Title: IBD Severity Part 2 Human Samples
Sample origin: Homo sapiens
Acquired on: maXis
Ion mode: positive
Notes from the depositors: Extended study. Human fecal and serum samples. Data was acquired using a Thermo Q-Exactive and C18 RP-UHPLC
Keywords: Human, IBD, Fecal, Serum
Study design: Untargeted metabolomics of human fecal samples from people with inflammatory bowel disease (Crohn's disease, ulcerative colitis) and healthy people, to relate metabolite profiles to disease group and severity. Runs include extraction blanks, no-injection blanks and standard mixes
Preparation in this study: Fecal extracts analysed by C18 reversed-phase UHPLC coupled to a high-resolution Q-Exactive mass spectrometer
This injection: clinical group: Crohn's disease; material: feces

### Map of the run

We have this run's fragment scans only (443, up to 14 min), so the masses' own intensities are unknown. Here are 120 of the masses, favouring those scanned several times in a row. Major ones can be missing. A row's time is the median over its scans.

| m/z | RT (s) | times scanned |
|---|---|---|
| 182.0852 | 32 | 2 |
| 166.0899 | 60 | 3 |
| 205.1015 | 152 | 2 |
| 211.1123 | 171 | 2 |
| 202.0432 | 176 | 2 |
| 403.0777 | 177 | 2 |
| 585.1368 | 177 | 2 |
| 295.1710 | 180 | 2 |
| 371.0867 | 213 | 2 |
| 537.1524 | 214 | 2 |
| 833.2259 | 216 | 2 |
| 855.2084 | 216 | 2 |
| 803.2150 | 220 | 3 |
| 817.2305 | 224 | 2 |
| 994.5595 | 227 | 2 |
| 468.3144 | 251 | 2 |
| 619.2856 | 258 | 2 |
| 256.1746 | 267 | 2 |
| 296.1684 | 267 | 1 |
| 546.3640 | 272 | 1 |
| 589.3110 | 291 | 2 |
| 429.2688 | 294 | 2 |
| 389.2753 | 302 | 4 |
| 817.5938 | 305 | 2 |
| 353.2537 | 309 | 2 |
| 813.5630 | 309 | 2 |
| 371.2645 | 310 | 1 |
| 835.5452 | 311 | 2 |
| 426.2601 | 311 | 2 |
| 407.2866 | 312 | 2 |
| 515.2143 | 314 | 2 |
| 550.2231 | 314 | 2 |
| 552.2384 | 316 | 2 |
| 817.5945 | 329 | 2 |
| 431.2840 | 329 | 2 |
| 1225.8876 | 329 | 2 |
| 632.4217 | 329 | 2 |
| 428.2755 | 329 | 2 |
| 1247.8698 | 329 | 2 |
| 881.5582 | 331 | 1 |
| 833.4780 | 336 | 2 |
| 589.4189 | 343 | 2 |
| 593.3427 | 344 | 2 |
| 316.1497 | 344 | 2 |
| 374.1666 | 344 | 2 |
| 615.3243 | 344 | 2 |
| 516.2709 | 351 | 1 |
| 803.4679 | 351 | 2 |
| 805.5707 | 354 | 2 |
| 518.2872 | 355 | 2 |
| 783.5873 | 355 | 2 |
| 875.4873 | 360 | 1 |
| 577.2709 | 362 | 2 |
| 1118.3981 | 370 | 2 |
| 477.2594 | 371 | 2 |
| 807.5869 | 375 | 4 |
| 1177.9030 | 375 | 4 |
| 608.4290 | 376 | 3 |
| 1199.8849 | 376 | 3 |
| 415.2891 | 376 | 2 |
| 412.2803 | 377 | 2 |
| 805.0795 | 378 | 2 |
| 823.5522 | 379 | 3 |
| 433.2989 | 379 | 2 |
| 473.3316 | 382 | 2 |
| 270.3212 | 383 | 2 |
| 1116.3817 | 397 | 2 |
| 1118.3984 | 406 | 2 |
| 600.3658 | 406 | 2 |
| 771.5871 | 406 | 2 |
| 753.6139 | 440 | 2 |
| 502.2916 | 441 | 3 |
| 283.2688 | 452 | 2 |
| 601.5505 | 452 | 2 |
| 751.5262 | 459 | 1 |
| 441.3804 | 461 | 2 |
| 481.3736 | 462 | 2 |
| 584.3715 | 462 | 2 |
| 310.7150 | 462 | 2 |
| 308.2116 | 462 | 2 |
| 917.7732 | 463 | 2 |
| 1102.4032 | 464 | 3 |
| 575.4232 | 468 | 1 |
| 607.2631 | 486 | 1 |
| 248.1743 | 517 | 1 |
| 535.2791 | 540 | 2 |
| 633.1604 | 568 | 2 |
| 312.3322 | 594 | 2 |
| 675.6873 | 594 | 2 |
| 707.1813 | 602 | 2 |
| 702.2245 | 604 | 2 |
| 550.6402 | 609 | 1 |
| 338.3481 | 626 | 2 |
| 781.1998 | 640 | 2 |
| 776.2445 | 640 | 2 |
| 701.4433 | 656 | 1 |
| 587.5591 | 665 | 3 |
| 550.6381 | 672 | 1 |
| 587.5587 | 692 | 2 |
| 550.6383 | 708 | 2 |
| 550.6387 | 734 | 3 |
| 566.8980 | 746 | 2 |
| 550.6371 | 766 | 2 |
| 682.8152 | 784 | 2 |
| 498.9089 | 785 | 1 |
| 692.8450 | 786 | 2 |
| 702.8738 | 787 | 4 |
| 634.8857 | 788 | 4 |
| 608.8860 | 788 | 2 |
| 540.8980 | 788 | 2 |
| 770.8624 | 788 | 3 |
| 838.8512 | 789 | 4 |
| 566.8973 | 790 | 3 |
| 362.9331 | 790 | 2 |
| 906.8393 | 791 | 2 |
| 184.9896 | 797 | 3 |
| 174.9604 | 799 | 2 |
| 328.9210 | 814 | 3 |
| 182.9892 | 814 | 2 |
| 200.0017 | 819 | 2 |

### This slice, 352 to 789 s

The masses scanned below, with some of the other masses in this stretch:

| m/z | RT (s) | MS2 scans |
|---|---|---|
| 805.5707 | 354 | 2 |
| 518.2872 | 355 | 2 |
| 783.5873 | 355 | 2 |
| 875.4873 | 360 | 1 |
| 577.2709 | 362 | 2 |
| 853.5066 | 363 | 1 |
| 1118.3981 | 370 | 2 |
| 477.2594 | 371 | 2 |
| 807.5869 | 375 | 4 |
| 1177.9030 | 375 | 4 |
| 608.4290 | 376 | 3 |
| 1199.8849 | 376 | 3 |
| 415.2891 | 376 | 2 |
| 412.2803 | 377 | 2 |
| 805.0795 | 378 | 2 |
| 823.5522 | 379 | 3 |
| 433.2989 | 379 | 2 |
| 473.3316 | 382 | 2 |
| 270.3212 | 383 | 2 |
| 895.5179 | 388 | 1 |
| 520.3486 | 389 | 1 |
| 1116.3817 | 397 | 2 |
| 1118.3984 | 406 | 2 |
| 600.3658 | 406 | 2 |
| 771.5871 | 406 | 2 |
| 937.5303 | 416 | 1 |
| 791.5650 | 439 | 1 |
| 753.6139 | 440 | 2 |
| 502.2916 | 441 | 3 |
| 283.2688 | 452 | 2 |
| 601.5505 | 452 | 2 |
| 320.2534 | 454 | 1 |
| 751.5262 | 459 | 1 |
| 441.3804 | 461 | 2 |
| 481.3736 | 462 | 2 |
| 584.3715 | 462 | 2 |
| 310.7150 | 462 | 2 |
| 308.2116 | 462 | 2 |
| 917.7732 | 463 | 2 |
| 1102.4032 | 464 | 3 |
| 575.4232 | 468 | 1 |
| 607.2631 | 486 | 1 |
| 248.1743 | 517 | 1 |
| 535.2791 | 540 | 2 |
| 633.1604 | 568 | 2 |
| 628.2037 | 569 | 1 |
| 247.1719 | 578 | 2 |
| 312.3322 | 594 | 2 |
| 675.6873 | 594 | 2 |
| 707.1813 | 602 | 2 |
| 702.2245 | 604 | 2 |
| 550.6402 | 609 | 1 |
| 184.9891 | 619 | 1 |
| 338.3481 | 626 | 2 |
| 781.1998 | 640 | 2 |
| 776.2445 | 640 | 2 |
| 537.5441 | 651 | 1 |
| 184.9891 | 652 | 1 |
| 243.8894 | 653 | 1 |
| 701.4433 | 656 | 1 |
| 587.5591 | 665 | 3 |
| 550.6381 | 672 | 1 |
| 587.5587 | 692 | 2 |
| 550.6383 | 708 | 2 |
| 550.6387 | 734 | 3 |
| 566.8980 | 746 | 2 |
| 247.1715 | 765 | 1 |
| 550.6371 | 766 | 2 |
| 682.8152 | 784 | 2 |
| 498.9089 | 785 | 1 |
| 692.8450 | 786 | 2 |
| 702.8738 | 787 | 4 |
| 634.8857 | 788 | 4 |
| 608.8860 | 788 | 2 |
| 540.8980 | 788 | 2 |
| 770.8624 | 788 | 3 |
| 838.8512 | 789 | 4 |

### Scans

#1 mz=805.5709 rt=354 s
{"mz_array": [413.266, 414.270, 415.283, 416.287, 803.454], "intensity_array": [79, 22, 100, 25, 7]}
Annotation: Tentative composition C48H78NaO8+. Another ion of the same compound would help confirm this.

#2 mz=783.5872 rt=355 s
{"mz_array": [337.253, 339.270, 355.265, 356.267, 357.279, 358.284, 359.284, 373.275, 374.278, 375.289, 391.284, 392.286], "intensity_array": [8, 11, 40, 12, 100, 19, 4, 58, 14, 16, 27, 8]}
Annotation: Tentative composition C48H79O8+.
Peak formulas, by exact mass: 391.284 C24H39O4+ | 375.289 C24H39O3+ | 373.275 C24H37O3+ | 357.279 C24H37O2+ | 355.265 C24H35O2+ | 339.270 C24H35O+
Chance of each structure for C48H78O8 [M+H]+: CC(CCC(=O)OC1CCC2(C)C(C1)CC(O)C1C2CC(O)C2(C)C(C(C)CCC(=O)O)CCC12)C1CCC2C3CCC4CC(O)CCC4(C)C3CC(O)C12C 0.29 | CC(CCC(=O)O)C1CCC2C3C(O)CC4CC(OC(=O)CCC(C)C5CCC6C7C(O)CC8CC(O)CCC8(C)C7CC(O)C56C)CCC4(C)C3CCC12C 0.14 | CC(CCC(=O)OC1CCC2(C)C(C1)CC(O)C1C2CC(O)C2(C)C(C(C)CCC(=O)O)CCC12)C1CCC2C3C(O)CC4CC(O)CCC4(C)C3CCC12C 0.04 | something else 0.53

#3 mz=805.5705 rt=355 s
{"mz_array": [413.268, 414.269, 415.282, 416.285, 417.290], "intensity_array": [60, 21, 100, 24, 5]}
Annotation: Tentative composition C48H78NaO8+. Another ion of the same compound would help confirm this.

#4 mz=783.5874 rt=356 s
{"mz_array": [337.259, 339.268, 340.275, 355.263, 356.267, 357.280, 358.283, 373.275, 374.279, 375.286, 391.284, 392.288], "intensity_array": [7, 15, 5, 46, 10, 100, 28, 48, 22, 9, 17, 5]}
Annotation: Tentative composition C48H79O8+.
Peak formulas, by exact mass: 391.284 C24H39O4+ | 375.286 C24H39O3+ | 373.275 C24H37O3+ | 357.280 C24H37O2+ | 355.263 C24H35O2+ | 339.268 C24H35O+ | 337.259 C17H37O6+
Chance of each structure for C48H78O8 [M+H]+: CC(CCC(=O)OC1CCC2(C)C(C1)CC(O)C1C2CC(O)C2(C)C(C(C)CCC(=O)O)CCC12)C1CCC2C3CCC4CC(O)CCC4(C)C3CC(O)C12C 0.29 | CC(CCC(=O)O)C1CCC2C3C(O)CC4CC(OC(=O)CCC(C)C5CCC6C7C(O)CC8CC(O)CCC8(C)C7CC(O)C56C)CCC4(C)C3CCC12C 0.14 | CC(CCC(=O)OC1CCC2(C)C(C1)CC(O)C1C2CC(O)C2(C)C(C(C)CCC(=O)O)CCC12)C1CCC2C3C(O)CC4CC(O)CCC4(C)C3CCC12C 0.04 | something else 0.53

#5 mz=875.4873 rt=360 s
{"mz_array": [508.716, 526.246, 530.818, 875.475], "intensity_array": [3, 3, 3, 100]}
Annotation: Tentative composition C45H72NaO15+. Another ion of the same compound would help confirm this.

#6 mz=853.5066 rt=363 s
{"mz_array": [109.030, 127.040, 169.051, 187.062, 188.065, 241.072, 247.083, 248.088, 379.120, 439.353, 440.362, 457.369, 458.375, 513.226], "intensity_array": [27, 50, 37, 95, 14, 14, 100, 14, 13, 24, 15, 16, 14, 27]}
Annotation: Likely formula C45H72O15 ([M+H]+, ion C45H73O15+).
Peak formulas, by exact mass: 513.226 C25H37O11+ | 457.369 C30H49O3+ | 439.353 C30H47O2+ | 247.083 C10H15O7+ | 241.072 C11H13O6+ | 169.051 C8H9O4+ | 127.040 C6H7O3+ | 109.030 C6H5O2+

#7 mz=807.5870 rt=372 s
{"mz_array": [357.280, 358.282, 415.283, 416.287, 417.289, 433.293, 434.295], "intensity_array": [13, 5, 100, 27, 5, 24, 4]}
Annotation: Tentative composition C48H80NaO8+. A better scan would help confirm this.
Peak formulas, by exact mass: 357.280 C24H37O2+

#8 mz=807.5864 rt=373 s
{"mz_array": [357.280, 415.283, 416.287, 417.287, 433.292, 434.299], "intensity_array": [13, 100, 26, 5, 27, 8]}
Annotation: Tentative composition C48H80NaO8+. A better scan would help confirm this.
Peak formulas, by exact mass: 357.280 C24H37O2+

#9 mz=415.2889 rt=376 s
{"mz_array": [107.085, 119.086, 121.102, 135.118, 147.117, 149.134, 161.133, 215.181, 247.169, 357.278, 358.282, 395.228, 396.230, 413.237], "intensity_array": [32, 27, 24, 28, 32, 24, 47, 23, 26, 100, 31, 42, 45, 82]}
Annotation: Ion formula C26H39O4+; adduct and structure open. Possibly formed in the source.
Peak formulas, by exact mass: 357.278 C24H37O2+ (C2H2O2 lost) | 247.169 C16H23O2+ | 215.181 C16H23+ | 161.133 C12H17+ | 147.117 C11H15+ | 121.102 C9H13+ | 119.086 C9H11+ | 107.085 C8H11+

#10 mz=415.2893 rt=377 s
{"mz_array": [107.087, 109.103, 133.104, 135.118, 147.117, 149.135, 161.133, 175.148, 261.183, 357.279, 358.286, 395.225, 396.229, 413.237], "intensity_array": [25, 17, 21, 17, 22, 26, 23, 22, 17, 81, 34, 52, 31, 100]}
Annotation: Ion formula C26H39O4+; adduct and structure open. Possibly formed in the source.

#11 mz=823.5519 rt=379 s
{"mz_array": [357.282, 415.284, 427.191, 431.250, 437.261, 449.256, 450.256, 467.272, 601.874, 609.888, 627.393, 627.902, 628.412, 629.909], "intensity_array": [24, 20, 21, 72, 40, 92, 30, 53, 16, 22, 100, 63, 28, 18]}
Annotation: Tentative composition C48H80KO8+. Another ion of the same compound would help confirm this.
Peak formulas, by exact mass: 431.250 C24H40KO4+

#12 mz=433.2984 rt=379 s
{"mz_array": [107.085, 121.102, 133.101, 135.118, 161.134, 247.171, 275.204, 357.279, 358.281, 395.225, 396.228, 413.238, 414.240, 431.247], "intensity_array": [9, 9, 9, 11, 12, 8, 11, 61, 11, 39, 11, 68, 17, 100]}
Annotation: Tentative composition C24H42NaO5+. Another ion of the same compound would help confirm this. Much of the strong signal is not assigned to this ion.

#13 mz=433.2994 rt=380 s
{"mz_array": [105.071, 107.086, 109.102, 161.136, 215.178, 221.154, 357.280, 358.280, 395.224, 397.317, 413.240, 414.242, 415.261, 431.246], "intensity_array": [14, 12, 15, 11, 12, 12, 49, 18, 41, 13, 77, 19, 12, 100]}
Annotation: Tentative composition C26H41O5+. Much of the strong signal is not assigned to this ion.

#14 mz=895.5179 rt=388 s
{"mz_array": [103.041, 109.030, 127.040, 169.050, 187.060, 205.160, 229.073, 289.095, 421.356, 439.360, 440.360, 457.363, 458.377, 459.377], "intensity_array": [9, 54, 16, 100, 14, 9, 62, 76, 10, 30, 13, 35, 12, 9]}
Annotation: Ion formula C47H75O16+; adduct and structure open. Class: Prenol lipids.
Peak formulas, by exact mass: 459.377 C30H51O3+ | 457.363 C30H49O3+ | 439.360 C30H47O2+ | 205.160 C14H21O+ | 187.060 C8H11O5+ | 169.050 C8H9O4+ | 127.040 C6H7O3+ | 109.030 C6H5O2+

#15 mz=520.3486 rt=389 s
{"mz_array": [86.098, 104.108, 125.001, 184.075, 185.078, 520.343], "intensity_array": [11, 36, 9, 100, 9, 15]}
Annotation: Likely formula C26H50NO7P ([M+H]+, ion C26H51NO7P+).
Peak formulas, by exact mass: 520.343 precursor | 184.075 C12H10NO+ | 104.108 C5H14NO+ | 86.098 C5H12N+

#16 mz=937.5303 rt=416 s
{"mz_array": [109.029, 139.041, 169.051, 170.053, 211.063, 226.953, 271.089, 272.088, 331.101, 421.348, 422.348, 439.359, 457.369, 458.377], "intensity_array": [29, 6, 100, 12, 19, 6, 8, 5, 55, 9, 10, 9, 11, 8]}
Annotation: Likely formula C49H76O17 ([M+H]+, ion C49H77O17+).
Peak formulas, by exact mass: 457.369 C30H49O3+ | 439.359 C30H47O2+ | 331.101 C14H19O9+ | 169.051 C8H9O4+ | 109.029 C6H5O2+

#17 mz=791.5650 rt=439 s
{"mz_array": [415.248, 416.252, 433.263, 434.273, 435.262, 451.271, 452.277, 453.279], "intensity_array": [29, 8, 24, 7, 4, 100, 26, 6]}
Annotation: Ion formula C48H80KO6+; adduct and structure open. Another ion of the same compound would help confirm this. Much of the strong signal is not assigned to this ion.

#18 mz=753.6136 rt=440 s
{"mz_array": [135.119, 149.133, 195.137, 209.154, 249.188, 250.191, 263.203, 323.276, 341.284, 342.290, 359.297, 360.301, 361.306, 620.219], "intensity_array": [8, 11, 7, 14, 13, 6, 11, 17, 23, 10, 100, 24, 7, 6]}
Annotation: Ion formula C48H81O6+; adduct and structure open. A better scan would help confirm this.
Peak formulas, by exact mass: 359.297 C24H39O2+ | 341.284 C24H37O+ | 209.154 C13H21O2+ | 195.137 C12H19O2+ | 149.133 C11H17+

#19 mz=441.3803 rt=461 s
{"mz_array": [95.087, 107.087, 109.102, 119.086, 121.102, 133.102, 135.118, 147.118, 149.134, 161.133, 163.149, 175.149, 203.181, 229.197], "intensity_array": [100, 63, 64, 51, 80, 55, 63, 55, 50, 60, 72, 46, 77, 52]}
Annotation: Ion formula C30H49O2+; adduct and structure open.
Peak formulas, by exact mass: 175.149 C13H19+ | 163.149 C12H19+ | 161.133 C12H17+ | 147.118 C11H15+ | 135.118 C10H15+ | 133.102 C10H13+ | 119.086 C9H11+ | 109.102 C8H13+ | 107.087 C8H11+ | 95.087 C7H11+

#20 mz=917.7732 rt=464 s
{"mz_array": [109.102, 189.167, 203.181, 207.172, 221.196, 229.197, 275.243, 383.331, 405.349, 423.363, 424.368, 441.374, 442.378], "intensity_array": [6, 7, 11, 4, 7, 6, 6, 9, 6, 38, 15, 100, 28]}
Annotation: Ion formula C60H101O6+; adduct and structure open.
Peak formulas, by exact mass: 441.374 C30H49O2+ | 423.363 C30H47O+ | 405.349 C30H45+ | 383.331 C27H43O+ | 207.172 C14H23O+ | 109.102 C8H13+

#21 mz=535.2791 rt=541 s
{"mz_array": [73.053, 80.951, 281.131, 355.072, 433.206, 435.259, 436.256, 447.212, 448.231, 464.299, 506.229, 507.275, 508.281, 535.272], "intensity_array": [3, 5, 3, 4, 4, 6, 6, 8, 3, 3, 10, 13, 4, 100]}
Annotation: Likely siloxane background ion. A better scan would help confirm this.

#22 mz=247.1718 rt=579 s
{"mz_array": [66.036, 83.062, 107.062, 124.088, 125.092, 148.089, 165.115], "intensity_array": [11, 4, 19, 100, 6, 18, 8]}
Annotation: Tentative composition C16H23O2+.

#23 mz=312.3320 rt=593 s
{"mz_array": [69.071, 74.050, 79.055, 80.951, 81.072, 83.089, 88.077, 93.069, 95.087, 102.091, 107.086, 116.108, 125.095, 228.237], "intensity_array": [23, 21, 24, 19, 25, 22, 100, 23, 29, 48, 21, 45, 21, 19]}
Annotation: Likely formula C20H41NO ([M+H]+, ion C20H42NO+).
Peak formulas, by exact mass: 125.095 C8H13O+ | 116.108 C6H14NO+ | 107.086 C8H11+ | 102.091 C5H12NO+ | 93.069 C7H9+ | 88.077 C4H10NO+ | 79.055 C6H7+ | 69.071 C5H9+
Chance of each structure for C20H41NO [M+H]+: Icosanamide, CCCCCCCCCCCCCCCCCCCC(N)=O 0.17 | something else 0.83

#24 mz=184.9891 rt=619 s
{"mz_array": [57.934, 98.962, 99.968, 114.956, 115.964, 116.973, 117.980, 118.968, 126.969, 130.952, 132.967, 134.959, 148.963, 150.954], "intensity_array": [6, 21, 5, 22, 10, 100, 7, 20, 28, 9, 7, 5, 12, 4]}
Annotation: Likely inorganic or metal-containing ion.

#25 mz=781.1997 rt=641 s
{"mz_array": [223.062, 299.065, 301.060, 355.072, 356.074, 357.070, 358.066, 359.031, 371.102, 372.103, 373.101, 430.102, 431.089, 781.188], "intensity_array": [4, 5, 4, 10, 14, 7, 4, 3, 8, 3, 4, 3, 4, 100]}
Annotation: Likely siloxane background ion. A better scan would help confirm this.

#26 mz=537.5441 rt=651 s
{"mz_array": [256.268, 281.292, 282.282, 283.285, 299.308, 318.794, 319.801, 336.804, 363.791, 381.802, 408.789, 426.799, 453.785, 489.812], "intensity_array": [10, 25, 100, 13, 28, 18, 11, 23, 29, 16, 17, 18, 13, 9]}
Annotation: Ion formula C34H69N2O2+; adduct and structure open. Much of the strong signal is not assigned to this ion.

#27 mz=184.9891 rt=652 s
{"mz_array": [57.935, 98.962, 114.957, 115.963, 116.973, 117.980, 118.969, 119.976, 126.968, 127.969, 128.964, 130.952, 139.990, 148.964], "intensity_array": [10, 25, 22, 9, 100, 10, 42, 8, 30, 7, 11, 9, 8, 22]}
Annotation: Likely inorganic or metal-containing ion.

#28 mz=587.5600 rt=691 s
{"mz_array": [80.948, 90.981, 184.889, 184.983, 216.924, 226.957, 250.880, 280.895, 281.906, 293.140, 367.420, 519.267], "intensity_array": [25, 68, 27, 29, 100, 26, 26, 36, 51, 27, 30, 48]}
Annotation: Likely inorganic or metal-containing ion. A better scan would help confirm this.

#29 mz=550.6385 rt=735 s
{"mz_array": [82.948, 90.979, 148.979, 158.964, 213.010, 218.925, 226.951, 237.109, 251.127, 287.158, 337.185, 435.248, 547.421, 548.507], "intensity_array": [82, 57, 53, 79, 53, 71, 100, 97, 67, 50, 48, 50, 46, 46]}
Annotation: Likely inorganic or metal-containing ion. A better scan would help confirm this.

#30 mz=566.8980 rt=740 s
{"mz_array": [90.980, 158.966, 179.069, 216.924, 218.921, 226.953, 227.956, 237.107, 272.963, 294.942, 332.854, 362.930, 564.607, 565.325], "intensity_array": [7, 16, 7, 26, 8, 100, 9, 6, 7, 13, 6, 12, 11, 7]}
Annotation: Likely inorganic or metal-containing ion.

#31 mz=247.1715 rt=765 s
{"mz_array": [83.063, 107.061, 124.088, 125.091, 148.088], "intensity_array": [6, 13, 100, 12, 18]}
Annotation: Tentative composition C16H23O2+.

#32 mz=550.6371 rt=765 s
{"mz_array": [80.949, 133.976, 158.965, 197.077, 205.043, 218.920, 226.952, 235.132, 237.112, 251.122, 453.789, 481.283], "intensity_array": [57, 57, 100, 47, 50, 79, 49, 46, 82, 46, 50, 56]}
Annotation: Likely inorganic or metal-containing ion. A better scan would help confirm this.

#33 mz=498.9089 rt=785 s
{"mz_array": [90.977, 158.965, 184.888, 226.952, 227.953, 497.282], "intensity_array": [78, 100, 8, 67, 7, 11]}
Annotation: Likely inorganic or metal-containing ion.

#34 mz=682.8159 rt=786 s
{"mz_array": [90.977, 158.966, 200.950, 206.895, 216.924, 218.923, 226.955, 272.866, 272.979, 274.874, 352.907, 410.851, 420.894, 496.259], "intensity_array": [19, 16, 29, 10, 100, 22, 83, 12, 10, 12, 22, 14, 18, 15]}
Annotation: Likely inorganic or metal-containing ion.

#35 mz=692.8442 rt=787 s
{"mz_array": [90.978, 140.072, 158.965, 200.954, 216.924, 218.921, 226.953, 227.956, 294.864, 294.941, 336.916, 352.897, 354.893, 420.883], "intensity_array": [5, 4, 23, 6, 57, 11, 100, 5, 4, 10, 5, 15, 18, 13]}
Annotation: Likely inorganic or metal-containing ion.

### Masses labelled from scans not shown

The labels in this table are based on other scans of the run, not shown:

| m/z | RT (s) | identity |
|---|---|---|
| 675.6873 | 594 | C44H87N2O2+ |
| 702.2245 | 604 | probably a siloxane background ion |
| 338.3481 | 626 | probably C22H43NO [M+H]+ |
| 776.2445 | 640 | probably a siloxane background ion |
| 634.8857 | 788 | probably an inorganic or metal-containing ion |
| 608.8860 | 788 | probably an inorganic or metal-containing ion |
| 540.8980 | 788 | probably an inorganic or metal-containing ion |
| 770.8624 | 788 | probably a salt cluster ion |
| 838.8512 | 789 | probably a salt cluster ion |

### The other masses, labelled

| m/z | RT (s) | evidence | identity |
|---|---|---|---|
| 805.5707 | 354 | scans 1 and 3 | tentatively C48H78NaO8+ |
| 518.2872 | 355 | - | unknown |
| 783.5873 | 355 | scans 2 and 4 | tentatively C48H79O8+ |
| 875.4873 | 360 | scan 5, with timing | probably [M+Na]+ of the molecule that gives 853.5066 (C45H72O15) |
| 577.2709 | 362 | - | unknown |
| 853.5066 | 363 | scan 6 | probably C45H72O15 [M+H]+ |
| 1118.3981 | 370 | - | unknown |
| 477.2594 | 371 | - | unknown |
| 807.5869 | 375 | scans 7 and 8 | tentatively C48H80NaO8+ |
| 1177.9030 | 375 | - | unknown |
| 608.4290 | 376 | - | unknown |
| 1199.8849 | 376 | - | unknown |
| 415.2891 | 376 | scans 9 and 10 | probably C26H39O4+ |
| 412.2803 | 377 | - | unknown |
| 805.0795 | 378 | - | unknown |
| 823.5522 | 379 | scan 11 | tentatively C48H80KO8+ |
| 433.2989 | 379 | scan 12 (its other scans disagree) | tentatively C24H42NaO5+ (the spectrum may be mixed) |
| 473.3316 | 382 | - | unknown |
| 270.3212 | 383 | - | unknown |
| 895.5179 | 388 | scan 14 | C47H75O16+ |
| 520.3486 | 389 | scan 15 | probably C26H50NO7P [M+H]+ |
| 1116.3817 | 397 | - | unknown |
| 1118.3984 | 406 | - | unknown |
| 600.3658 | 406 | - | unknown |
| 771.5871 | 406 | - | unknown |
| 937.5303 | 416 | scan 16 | probably C49H76O17 [M+H]+ |
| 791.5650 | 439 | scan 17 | probably C48H80KO6+ (the spectrum may be mixed) |
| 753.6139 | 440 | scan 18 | probably C48H81O6+ |
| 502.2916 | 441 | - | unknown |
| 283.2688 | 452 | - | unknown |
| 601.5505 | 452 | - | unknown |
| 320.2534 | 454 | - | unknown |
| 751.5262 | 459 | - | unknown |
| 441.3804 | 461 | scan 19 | C30H49O2+ |
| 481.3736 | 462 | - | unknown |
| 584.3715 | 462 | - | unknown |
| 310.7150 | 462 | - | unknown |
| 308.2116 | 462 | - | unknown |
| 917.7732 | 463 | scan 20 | C60H101O6+ |
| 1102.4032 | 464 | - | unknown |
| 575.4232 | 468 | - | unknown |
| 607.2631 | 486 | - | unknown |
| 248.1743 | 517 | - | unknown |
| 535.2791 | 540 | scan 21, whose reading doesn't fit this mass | unknown |
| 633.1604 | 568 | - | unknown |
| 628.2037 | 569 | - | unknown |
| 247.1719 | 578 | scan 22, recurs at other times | tentatively C16H23O2+ (perhaps background, or a peak's tail) |
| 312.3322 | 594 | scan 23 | probably C20H41NO [M+H]+ |
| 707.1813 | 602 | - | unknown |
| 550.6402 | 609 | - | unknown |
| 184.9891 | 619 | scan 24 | probably an inorganic or metal-containing ion |
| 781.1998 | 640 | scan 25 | probably a siloxane background ion |
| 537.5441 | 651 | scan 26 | probably C34H69N2O2+ (the spectrum may be mixed) |
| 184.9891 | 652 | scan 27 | probably an inorganic or metal-containing ion |
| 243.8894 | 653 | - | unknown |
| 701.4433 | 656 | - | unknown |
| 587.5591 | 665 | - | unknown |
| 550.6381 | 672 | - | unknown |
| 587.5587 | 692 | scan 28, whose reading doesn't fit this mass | unknown |
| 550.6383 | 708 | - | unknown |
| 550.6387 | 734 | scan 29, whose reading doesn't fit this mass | unknown |
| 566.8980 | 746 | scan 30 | probably an inorganic or metal-containing ion |
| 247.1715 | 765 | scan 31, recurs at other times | tentatively C16H23O2+ (perhaps background, or a peak's tail) |
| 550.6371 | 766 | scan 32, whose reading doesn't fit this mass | unknown |
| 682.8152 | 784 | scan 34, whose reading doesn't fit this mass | unknown |
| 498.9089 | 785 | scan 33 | probably an inorganic or metal-containing ion |
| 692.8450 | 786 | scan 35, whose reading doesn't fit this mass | unknown |
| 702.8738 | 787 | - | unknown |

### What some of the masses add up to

- At 363 s, 2 masses probably come from one molecule, C45H72O15: 853.5066 [M+H]+ and 875.4873 [M+Na]+.